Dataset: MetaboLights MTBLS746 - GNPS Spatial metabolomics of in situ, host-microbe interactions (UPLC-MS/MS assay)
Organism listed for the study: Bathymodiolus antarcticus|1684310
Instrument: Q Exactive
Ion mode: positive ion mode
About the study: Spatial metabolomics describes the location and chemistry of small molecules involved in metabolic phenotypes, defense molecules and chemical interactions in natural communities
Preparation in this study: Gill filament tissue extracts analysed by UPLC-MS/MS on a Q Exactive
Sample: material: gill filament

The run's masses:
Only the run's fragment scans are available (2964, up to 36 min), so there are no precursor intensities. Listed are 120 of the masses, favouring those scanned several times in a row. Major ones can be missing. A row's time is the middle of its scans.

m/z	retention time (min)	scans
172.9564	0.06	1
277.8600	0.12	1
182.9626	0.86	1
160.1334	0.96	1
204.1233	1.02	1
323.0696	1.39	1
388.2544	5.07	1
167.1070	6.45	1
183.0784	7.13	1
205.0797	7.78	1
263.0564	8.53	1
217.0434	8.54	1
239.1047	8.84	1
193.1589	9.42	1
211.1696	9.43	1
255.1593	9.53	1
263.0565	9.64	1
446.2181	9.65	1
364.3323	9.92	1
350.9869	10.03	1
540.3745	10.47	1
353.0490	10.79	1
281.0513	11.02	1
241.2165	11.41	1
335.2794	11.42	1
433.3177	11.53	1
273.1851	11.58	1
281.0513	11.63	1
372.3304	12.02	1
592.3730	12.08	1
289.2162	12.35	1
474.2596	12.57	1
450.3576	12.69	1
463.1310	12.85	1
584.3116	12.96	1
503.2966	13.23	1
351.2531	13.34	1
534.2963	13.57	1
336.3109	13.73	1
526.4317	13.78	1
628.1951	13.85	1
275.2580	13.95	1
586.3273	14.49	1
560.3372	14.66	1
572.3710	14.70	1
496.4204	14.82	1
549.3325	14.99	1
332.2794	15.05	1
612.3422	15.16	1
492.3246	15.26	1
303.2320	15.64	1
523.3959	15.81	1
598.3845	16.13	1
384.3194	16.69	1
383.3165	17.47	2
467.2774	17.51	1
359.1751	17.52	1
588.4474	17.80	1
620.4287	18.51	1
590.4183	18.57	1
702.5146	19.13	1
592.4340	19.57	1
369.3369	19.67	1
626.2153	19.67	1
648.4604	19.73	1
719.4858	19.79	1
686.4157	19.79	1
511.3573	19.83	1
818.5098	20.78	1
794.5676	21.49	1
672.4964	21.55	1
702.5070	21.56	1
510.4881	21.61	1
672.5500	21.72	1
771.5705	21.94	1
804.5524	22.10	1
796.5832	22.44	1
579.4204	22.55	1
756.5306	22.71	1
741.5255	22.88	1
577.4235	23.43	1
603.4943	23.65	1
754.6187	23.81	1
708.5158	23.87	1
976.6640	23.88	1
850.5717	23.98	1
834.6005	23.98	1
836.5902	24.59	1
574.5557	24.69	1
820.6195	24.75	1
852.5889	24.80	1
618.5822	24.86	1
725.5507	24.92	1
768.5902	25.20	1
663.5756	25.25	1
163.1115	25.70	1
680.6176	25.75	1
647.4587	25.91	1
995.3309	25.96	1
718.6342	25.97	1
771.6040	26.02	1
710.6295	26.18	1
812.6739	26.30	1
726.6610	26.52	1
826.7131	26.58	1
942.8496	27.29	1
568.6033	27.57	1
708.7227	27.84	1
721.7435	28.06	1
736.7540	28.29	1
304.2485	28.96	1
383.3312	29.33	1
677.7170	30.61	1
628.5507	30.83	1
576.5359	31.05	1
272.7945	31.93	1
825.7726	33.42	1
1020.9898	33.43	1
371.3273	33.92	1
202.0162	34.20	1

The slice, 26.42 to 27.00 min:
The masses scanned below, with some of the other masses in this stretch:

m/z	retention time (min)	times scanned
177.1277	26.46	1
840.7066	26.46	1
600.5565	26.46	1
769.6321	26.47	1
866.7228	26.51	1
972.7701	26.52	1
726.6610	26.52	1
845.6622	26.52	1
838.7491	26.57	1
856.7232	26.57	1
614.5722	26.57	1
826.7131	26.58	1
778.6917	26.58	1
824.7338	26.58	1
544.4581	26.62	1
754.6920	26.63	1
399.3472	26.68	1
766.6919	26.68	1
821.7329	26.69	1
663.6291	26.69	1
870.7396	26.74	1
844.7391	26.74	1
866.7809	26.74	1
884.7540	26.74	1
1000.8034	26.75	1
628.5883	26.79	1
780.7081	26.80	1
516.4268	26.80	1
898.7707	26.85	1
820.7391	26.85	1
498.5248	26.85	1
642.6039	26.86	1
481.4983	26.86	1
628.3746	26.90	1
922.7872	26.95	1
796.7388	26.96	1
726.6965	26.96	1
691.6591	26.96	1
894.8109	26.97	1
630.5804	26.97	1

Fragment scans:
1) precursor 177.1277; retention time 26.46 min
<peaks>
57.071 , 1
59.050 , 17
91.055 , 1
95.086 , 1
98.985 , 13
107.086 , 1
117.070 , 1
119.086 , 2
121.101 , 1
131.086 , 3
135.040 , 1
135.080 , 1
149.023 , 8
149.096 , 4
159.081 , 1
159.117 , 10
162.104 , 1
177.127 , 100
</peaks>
Assigned ions: 159.117 C12H15+, 149.096 C10H13O+, 131.086 C10H11+, 59.050 C3H7O+. Composition C12H17O+; not identified further. Confidence 0.98.

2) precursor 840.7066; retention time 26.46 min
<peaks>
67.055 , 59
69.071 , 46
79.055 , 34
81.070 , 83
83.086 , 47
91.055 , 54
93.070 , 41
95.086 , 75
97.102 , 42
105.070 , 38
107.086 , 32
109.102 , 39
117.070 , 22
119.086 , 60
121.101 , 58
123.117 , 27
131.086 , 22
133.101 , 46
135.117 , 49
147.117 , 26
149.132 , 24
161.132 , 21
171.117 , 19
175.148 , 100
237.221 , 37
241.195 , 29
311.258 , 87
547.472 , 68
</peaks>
Assigned ions: 175.148 C13H19+, 81.070 C6H9+. Lipid: TG 50:6 (C53H90O6, [M+NH4]+). Only the total of carbons and double bonds is known.

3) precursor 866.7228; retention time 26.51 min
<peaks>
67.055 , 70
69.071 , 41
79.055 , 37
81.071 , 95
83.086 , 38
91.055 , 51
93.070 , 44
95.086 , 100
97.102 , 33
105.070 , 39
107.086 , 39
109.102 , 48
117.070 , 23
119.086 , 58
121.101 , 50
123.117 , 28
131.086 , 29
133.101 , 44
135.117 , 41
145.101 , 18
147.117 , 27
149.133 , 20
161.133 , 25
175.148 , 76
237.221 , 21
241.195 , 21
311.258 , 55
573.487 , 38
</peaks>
Peaks explained: 175.148 C13H19+, 95.086 C7H11+, 81.071 C6H9+. C55H96NO6+; most likely C55H92O6 as [M+NH4]+. No structure assigned. Confidence 0.93. Class: Glycerolipids.

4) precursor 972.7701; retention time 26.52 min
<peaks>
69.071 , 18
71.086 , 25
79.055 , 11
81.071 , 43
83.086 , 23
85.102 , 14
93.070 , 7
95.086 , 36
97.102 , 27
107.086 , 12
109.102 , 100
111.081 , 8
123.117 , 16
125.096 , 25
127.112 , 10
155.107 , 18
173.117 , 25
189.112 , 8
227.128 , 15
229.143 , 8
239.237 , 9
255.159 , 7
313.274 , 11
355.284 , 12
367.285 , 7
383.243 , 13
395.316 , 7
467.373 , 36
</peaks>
By mass alone: 109.102 C8H13+, 97.102 C7H13+, 95.086 C7H11+, 81.071 C6H9+, 71.086 C5H11+.

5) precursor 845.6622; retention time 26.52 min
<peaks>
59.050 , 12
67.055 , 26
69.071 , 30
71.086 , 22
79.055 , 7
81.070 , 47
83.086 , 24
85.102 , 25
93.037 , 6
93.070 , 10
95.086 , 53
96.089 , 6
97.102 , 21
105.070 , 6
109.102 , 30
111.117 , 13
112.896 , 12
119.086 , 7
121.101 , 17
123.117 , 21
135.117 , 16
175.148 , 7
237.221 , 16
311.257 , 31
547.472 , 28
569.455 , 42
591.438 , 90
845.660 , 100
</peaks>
Comes out with scan 2, and together they fit one molecule, C53H90O6, as [M+NH4]+ there and [M+Na]+ here. Without that clue: By mass alone: 109.102 C8H13+, 95.086 C7H11+, 81.070 C6H9+, 69.071 C5H9+, 67.055 C5H7+.

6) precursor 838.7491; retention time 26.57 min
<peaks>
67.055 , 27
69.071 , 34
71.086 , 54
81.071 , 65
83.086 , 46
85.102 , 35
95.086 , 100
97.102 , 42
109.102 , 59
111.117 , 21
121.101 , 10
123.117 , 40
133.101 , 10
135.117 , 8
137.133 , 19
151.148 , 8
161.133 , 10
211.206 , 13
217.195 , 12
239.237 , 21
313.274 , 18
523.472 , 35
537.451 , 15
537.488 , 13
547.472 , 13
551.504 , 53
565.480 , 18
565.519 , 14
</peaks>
By mass alone: 109.102 C8H13+, 95.086 C7H11+, 83.086 C6H11+, 81.071 C6H9+, 71.086 C5H11+.

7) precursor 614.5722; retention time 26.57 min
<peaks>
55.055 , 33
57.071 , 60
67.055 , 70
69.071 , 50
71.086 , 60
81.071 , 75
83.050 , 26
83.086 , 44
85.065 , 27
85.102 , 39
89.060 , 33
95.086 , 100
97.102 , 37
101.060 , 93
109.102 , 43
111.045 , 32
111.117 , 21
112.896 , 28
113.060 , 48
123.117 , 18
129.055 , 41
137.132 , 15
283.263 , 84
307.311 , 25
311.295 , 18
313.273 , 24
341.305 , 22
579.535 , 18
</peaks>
DG 16:0_18:0, C37H72O5, [M+NH4]+; diacylglycerol by its class-specific fragments. Branching and the place of the chain on the backbone are not determined.

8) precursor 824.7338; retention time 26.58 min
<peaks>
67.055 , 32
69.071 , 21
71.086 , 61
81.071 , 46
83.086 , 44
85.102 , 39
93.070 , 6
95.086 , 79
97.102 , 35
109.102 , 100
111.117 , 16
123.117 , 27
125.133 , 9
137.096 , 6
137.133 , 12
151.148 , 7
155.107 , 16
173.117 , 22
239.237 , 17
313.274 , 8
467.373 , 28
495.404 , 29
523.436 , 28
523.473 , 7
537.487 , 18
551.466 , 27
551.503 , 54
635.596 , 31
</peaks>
By mass alone: 109.102 C8H13+, 95.086 C7H11+, 83.086 C6H11+, 81.071 C6H9+, 71.086 C5H11+.

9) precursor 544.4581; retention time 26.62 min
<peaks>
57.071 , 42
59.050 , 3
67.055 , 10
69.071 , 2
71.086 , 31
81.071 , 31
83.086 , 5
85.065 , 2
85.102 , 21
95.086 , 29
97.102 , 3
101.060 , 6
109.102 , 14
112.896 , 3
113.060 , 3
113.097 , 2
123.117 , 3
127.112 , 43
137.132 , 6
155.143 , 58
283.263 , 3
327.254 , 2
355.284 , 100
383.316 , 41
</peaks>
Assigned product ions: 383.316 C23H43O4+, 155.143 C10H19O+, 127.112 C8H15O+, 57.071 C4H9+. Composition C31H62NO6+; not identified further. Confidence 1.00.

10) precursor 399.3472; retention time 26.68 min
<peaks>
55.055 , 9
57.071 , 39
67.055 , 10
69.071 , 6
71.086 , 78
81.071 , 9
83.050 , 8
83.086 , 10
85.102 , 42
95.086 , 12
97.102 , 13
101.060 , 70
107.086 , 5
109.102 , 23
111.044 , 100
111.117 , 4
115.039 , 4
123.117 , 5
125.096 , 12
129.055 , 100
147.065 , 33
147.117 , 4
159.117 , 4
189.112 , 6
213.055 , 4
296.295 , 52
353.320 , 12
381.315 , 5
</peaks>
Fragment formulas: 129.055 C6H9O3+, 111.044 C6H7O2+, 71.086 C5H11+. C24H47O4+; most likely C24H46O4 as [M+H]+. No structure assigned. Confidence 0.96. Class: Fatty Acyls.
Ranked candidates for C24H46O4 [M+H]+: bis(7-methyloctyl) hexanedioate, CC(C)CCCCCCOC(=O)CCCCC(=O)OCCCCCCC(C)C 16%; dinonyl hexanedioate, CCCCCCCCCOC(=O)CCCCC(=O)OCCCCCCCCC 3%; something else 81%

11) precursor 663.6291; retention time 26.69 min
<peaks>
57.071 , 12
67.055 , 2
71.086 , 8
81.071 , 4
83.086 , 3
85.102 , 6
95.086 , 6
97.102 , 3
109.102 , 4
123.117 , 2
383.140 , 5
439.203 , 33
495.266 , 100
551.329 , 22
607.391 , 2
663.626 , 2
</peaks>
By mass alone: 95.086 C7H11+, 85.102 C6H13+, 71.086 C5H11+.

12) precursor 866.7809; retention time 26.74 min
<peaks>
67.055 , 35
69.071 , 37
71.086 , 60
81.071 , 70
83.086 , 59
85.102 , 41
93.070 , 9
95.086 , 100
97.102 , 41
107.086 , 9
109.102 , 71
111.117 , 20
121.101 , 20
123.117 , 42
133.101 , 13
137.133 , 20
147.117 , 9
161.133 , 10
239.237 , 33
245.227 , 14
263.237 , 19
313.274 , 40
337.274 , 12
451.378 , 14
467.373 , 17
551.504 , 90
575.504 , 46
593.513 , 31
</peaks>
Peaks explained: 551.504 C35H67O4+, 109.102 C8H13+, 95.086 C7H11+, 81.071 C6H9+. Best ion formula, uncertain: C53H104NO7+.

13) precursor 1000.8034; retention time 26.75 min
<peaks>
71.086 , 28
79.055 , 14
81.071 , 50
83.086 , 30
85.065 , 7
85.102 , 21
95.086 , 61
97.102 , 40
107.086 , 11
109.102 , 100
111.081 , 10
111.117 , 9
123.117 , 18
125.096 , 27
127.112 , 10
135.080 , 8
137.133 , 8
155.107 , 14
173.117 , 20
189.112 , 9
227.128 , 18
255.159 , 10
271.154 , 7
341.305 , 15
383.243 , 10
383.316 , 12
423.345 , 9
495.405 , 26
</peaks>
By mass alone: 109.102 C8H13+, 97.102 C7H13+, 95.086 C7H11+, 83.086 C6H11+, 81.071 C6H9+.

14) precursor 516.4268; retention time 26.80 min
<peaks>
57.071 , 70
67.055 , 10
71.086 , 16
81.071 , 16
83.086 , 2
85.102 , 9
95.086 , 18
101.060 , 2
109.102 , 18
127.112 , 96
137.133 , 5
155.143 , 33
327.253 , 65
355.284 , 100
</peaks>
Assigned product ions: 155.143 C10H19O+, 127.112 C8H15O+, 95.086 C7H11+, 57.071 C4H9+. Composition C29H58NO6+; not identified further. Confidence 1.00. Class: Glycerolipids.

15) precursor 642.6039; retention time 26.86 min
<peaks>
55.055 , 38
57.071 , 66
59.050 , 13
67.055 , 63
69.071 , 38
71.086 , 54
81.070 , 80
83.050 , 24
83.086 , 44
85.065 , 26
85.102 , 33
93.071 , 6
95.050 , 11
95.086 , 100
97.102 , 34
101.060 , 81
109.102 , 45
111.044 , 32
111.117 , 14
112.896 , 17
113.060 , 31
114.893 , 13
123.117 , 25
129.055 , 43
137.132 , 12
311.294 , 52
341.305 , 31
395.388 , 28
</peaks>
Fragments: 101.060 C5H9O2+, 95.086 C7H11+, 81.070 C6H9+, 71.086 C5H11+, 67.055 C5H7+, 57.071 C4H9+. [M+NH4]+ of DG 18:0_18:0, C39H76O5 (rule-based lipid annotation).

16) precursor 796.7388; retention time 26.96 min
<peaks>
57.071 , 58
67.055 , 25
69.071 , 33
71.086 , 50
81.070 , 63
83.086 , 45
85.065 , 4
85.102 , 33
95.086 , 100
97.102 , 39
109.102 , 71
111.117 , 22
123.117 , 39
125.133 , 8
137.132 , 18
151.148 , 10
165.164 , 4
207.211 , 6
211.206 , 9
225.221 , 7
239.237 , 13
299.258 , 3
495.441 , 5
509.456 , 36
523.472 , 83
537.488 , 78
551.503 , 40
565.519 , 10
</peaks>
Peaks explained: 109.102 C8H13+, 95.086 C7H11+, 81.070 C6H9+, 57.071 C4H9+. triacylglycerol; TG 46:0; C49H94O6; [M+NH4]+.

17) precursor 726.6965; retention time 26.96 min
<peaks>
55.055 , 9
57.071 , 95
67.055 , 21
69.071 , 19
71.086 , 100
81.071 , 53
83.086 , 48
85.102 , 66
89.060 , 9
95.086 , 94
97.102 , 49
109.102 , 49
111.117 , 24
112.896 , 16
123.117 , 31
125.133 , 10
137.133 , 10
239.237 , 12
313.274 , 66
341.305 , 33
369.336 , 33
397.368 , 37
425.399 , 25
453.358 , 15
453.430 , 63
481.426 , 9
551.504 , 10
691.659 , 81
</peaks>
Fragment formulas: 95.086 C7H11+, 85.102 C6H13+, 71.086 C5H11+, 57.071 C4H9+. diacylglycerol; DG 42:0; C45H88O5; [M+NH4]+.

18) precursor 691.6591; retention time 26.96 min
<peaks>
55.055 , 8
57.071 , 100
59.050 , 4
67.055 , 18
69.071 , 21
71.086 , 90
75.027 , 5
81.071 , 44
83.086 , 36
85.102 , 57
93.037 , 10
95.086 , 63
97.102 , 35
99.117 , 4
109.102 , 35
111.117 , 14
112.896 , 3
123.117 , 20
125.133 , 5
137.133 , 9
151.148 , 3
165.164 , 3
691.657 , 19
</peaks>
Comes out with scan 17, and the two masses fit one molecule, C45H88O5, as [M+NH4]+ there and [M+H-H2O]+ here. The ion is then C45H87O4+.

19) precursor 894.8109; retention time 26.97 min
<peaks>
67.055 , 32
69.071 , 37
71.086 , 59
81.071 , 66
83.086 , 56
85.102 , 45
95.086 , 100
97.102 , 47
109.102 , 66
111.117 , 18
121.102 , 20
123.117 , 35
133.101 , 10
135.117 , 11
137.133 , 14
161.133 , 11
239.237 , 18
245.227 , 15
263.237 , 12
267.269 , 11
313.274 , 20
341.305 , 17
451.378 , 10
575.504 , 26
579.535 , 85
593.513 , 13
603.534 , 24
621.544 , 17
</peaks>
Assigned product ions: 109.102 C8H13+, 95.086 C7H11+, 81.071 C6H9+. Best ion formula, uncertain: C55H108NO7+.

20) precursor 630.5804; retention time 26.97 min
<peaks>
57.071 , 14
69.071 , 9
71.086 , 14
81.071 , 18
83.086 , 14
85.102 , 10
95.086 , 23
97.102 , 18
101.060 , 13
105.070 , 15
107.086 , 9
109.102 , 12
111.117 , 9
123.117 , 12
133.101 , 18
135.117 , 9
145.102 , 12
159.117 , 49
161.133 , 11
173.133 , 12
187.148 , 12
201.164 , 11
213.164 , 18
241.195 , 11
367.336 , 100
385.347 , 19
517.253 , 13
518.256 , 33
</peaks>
By mass alone: 159.117 C12H15+, 133.101 C10H13+, 97.102 C7H13+, 95.086 C7H11+, 81.071 C6H9+.

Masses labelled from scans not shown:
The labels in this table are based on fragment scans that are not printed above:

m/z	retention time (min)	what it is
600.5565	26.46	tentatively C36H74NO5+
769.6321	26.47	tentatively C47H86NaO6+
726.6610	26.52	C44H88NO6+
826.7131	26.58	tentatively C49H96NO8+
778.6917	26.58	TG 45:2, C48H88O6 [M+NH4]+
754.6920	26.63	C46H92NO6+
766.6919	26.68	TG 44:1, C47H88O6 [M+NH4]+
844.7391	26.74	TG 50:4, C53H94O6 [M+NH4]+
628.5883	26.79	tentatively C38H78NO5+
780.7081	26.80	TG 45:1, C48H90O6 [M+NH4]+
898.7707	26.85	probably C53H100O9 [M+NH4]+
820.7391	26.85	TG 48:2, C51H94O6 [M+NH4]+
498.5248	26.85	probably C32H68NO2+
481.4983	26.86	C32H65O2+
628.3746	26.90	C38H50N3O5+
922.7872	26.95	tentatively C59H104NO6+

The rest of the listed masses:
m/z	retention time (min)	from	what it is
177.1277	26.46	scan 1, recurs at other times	C12H17O+ (perhaps background, or a peak's tail)
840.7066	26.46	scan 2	TG 50:6, C53H90O6 [M+NH4]+
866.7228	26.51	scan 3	probably C55H92O6 [M+NH4]+
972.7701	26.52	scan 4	not assigned
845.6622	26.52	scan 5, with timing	probably [M+Na]+ of the molecule that gives 840.7066 (TG 50:6)
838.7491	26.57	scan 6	not assigned
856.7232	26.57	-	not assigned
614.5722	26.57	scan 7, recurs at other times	DG 16:0_18:0, C37H72O5 [M+NH4]+ (perhaps background, or a peak's tail)
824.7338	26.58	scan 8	not assigned
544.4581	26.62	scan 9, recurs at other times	C31H62NO6+ (perhaps background, or a peak's tail)
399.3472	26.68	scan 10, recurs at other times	probably C24H46O4 [M+H]+ (perhaps background, or a peak's tail)
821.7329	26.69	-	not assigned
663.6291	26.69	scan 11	not assigned
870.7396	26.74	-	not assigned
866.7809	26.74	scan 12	tentatively C53H104NO7+
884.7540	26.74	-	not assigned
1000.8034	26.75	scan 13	not assigned
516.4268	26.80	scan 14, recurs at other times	C29H58NO6+ (perhaps background, or a peak's tail)
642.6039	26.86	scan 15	DG 18:0_18:0, C39H76O5 [M+NH4]+
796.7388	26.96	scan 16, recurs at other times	TG 46:0, C49H94O6 [M+NH4]+ (perhaps background, or a peak's tail)
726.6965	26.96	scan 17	DG 42:0, C45H88O5 [M+NH4]+
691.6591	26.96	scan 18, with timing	probably [M+H-H2O]+ of the molecule that gives 726.6965 (DG 42:0)
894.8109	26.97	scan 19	tentatively C55H108NO7+
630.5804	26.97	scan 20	not assigned

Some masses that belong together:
- At 26.46 min, 2 masses probably come from one molecule, TG 50:6 (C53H90O6): 840.7066 [M+NH4]+ and 845.6622 [M+Na]+.
- At 26.96 min, 2 masses probably come from one molecule, DG 42:0 (C45H88O5): 726.6965 [M+NH4]+ and 691.6591 [M+H-H2O]+.